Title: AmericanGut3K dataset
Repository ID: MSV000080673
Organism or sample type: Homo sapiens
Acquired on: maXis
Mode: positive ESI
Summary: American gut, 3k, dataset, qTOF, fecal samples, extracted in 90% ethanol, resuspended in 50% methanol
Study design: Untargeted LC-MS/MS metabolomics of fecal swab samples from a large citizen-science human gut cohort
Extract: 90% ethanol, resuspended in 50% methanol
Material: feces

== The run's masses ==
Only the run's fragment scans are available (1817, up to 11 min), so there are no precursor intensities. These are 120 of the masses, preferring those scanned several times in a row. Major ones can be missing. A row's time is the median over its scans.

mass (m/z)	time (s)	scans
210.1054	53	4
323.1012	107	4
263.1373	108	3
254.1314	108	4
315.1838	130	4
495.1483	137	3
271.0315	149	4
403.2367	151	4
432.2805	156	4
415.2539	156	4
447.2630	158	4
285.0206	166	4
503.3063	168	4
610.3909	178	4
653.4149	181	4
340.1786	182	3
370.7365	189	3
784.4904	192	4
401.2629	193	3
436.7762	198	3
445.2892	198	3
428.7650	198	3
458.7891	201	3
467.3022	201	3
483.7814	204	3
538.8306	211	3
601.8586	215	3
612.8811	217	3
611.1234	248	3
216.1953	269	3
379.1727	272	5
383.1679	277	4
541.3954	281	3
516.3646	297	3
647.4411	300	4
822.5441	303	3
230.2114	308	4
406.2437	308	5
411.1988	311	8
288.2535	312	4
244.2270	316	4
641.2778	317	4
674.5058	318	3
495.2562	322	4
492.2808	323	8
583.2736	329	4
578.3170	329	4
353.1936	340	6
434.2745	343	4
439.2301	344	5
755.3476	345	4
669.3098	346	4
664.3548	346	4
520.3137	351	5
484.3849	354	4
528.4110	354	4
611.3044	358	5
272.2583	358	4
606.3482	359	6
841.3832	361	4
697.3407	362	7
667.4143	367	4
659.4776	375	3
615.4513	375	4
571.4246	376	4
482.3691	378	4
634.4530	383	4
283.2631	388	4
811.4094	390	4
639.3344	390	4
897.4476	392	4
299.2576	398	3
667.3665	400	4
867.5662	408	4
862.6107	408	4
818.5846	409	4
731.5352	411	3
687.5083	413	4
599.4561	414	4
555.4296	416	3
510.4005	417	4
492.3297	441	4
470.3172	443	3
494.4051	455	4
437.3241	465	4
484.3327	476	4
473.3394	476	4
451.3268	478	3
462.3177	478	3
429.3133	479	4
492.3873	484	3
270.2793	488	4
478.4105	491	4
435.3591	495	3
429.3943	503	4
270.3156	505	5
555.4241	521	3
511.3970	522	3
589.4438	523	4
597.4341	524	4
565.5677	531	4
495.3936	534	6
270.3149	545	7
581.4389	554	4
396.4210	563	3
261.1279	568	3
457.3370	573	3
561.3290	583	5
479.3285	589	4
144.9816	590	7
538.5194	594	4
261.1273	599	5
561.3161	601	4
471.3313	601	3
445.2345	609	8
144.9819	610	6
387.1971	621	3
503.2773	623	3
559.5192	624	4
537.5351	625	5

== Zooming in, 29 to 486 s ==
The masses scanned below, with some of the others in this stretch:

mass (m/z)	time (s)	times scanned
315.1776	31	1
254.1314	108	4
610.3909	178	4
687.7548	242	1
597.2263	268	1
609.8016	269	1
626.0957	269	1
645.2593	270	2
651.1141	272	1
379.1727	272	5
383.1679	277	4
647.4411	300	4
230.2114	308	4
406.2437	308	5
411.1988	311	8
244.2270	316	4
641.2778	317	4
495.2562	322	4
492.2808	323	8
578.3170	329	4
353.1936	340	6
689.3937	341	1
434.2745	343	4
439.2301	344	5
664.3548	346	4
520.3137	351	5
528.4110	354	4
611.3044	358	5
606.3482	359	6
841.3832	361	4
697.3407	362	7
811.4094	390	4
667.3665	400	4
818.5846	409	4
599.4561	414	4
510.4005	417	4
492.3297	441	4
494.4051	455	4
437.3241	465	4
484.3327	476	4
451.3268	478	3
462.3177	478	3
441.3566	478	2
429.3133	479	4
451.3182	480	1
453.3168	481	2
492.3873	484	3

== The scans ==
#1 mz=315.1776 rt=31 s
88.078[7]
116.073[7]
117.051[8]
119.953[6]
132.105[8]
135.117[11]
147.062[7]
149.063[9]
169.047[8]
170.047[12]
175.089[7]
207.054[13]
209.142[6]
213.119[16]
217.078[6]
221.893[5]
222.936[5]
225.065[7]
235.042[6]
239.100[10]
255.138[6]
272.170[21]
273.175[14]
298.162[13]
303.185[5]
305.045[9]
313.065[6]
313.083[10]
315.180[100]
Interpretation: Neutral losses: HNCO to 272.170. Low-mass fragments fit 135.117 C10H15+.

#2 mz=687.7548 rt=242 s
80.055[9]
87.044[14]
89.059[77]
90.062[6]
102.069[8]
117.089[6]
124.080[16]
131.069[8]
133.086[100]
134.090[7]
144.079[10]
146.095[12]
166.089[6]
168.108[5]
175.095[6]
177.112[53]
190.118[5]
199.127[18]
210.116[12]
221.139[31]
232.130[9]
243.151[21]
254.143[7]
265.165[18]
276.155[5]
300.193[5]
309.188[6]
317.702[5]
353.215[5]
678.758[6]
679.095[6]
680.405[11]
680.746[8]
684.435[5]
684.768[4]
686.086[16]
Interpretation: Low-mass fragments fit 89.059 C4H9O2+, 87.044 C4H7O2+. Often a marker: 89.059 (polyethylene glycol unit); isomers are possible.

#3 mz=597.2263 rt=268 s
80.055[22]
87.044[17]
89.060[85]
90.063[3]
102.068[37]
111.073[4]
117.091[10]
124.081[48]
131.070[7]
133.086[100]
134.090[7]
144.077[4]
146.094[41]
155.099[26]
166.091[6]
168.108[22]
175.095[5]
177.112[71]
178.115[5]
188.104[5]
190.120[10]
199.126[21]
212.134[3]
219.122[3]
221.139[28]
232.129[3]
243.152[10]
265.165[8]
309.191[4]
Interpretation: Low-mass fragments fit 117.091 C6H13O2+, 89.060 C4H9O2+, 87.044 C4H7O2+. Often a marker: 89.060 (polyethylene glycol unit); isomers are possible.

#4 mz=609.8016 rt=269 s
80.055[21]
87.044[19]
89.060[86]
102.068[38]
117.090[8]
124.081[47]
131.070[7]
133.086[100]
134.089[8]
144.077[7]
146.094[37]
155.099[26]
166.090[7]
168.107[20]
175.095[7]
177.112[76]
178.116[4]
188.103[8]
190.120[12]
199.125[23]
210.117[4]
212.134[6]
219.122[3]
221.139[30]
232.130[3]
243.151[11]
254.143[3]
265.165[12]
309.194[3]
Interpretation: Low-mass fragments fit 89.060 C4H9O2+, 87.044 C4H7O2+. Often a marker: 89.060 (polyethylene glycol unit); isomers are possible.

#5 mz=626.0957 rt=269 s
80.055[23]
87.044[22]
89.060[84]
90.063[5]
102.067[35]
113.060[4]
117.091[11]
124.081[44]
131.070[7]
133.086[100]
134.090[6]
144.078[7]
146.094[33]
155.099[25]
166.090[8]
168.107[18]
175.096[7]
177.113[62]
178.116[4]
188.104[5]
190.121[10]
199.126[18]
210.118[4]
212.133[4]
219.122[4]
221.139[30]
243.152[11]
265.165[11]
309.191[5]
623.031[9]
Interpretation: Low-mass fragments fit 131.070 C6H11O3+, 89.060 C4H9O2+, 87.044 C4H7O2+. Often a marker: 89.060 (polyethylene glycol unit); isomers are possible.

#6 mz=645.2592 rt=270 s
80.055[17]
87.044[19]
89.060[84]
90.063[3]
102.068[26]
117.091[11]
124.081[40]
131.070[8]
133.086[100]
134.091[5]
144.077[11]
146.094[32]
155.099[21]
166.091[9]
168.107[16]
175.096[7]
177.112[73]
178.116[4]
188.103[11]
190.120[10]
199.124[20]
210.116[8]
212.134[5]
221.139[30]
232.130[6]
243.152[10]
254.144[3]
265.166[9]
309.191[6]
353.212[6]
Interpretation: Low-mass fragments fit 89.060 C4H9O2+, 87.044 C4H7O2+. Often a marker: 89.060 (polyethylene glycol unit); isomers are possible.

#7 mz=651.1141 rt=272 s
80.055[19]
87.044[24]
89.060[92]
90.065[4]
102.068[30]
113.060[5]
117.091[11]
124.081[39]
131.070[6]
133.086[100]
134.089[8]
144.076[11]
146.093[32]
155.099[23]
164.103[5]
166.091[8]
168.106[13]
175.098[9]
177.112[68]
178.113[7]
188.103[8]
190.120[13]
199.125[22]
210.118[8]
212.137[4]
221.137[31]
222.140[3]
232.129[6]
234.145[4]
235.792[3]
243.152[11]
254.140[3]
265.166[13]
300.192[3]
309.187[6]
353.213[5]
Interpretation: Low-mass fragments fit 144.076 C5H10N3O2+, 89.060 C4H9O2+, 87.044 C4H7O2+. Often a marker: 89.060 (polyethylene glycol unit); isomers are possible.

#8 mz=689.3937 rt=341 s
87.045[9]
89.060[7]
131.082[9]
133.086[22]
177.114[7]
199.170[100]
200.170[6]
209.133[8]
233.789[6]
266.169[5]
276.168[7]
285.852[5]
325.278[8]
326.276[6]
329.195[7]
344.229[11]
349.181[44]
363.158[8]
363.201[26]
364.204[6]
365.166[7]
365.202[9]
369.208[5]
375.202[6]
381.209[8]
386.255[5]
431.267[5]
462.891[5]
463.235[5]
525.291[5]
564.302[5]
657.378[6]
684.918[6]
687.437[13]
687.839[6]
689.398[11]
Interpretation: Low-mass fragments fit 89.060 C4H9O2+.

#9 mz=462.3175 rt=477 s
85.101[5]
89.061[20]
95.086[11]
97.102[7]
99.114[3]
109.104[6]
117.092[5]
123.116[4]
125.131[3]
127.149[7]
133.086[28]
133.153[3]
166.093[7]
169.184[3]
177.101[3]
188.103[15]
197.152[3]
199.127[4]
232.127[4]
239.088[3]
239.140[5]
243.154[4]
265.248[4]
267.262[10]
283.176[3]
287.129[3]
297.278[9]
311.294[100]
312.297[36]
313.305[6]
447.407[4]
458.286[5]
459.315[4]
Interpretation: Low-mass fragments fit 127.149 C9H19+, 95.086 C7H11+, 85.101 C6H13+.

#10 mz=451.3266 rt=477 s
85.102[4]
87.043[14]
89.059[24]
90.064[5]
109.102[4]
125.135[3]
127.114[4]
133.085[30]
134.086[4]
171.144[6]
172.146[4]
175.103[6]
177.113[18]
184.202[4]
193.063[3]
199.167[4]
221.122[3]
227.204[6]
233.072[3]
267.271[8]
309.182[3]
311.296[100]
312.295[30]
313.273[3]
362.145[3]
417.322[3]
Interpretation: Low-mass fragments fit 89.059 C4H9O2+, 87.043 C4H7O2+. Often a marker: 89.059 (polyethylene glycol unit); isomers are possible.

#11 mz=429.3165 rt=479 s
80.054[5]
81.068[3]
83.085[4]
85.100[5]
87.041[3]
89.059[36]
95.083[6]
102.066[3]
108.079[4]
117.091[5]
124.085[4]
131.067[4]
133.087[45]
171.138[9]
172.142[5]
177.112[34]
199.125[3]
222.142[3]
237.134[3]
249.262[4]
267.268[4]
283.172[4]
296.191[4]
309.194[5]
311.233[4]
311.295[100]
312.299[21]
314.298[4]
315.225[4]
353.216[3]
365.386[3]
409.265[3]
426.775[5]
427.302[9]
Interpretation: Low-mass fragments fit 171.138 C10H19O2+, 89.059 C4H9O2+. Often a marker: 89.059 (polyethylene glycol unit); isomers are possible.

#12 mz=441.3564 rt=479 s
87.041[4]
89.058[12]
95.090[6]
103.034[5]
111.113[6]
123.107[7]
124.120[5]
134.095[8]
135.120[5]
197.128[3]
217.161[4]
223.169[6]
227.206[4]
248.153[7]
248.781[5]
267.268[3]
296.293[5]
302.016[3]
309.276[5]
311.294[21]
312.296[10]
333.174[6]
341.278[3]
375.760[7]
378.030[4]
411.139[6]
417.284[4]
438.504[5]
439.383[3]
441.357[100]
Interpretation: Ion formula probably C26H49O5+. A better scan would help confirm this.

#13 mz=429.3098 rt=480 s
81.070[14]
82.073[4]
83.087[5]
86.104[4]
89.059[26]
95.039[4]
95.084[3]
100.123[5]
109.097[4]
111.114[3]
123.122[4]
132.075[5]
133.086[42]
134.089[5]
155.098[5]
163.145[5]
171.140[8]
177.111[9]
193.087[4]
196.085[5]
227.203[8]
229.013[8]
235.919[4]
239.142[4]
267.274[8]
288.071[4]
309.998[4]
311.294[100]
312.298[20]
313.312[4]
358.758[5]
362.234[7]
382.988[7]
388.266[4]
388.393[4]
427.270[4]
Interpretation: Low-mass fragments fit 89.059 C4H9O2+, 81.070 C6H9+. Often a marker: 89.059 (polyethylene glycol unit); isomers are possible.

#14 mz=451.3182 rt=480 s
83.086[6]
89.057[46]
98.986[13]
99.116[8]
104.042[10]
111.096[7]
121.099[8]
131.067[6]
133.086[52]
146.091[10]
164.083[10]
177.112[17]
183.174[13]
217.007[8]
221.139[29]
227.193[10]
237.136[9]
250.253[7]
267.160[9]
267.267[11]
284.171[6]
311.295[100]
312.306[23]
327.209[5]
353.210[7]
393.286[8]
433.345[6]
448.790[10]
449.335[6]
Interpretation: Ion formula probably C28H44NaO3+. This ion alone may not settle the call. Confidence 0.83.
Peaks: 83.086 = C6H11+ | 99.116 = C7H15+ | 164.083 = C10H12O2+• | 183.174 = C12H23O+ | 267.267 = C18H35O+ loss of C10H9NaO2 | 311.295 = C20H39O2+ loss of C8H5NaO | 353.210 = C21H30NaO3+ loss of C7H14

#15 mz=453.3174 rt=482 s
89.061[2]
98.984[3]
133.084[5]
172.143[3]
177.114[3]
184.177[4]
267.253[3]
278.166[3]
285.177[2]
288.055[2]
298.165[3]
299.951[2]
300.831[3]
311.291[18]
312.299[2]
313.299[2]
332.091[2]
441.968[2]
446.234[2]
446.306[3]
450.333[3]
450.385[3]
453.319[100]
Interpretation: Ion formula probably C24H46NaO6+. This ion alone may not settle the call.

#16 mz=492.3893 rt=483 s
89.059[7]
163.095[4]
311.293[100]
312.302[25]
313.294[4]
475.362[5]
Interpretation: [M+NH4]+ of C26H50O7; a weak lead is 2-[2-[2-(2-octadecanoyloxyethoxy)ethoxy]ethoxy]acetic acid, CCCCCCCCCCCCCCCCCC(=O)OCCOCCOCCOCC(=O)O or something close to it. Confidence 0.64.
Peaks: 311.293 = C20H39O2+ loss of C6H15NO5 | 475.362 = C26H51O7+ loss of NH3

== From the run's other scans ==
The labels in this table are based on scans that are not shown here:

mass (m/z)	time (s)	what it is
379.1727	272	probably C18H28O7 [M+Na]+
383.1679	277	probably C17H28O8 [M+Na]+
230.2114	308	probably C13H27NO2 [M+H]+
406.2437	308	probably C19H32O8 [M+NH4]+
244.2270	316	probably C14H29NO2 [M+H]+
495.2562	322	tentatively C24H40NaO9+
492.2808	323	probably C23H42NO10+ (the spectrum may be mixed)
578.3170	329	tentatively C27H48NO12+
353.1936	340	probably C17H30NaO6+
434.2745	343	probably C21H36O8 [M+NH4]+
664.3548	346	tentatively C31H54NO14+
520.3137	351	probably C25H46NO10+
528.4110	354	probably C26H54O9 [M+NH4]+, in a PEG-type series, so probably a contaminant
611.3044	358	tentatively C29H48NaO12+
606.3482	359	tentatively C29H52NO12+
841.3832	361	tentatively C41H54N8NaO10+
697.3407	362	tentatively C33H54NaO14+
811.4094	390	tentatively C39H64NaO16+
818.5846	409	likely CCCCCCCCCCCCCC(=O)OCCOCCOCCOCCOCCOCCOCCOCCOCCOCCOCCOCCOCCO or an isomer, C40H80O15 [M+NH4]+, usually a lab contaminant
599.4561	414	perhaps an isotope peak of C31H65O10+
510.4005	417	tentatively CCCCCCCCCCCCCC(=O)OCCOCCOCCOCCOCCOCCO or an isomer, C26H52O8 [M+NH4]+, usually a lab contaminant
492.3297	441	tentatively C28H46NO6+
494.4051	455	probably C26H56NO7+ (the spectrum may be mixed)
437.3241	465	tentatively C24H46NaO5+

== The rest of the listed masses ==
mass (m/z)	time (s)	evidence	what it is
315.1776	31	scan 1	unknown
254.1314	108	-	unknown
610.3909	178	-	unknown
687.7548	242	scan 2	unknown
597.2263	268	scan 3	unknown
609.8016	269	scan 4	unknown
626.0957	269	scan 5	unknown
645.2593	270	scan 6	unknown
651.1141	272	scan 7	unknown
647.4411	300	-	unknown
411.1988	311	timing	probably [M+Na]+ of the molecule that gives 406.2437 (C19H32O8)
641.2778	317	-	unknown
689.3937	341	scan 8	unknown
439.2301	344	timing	probably [M+Na]+ of the molecule that gives 434.2745 (C21H36O8)
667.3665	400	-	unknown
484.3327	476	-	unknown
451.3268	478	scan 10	unknown
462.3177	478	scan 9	unknown
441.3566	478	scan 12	tentatively C26H49O5+
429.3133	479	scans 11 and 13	unknown
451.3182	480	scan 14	tentatively C28H44NaO3+
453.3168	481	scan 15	tentatively C24H46NaO6+
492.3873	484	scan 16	tentatively 2-[2-[2-(2-octadecanoyloxyethoxy)ethoxy]ethoxy]acetic acid or an isomer, C26H50O7 [M+NH4]+, usually a lab contaminant

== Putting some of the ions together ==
- At 308 s, 2 masses probably come from one molecule, C19H32O8: 406.2437 [M+NH4]+ and 411.1988 [M+Na]+.
- At 343 s, 2 masses probably come from one molecule, C21H36O8: 434.2745 [M+NH4]+ and 439.2301 [M+Na]+.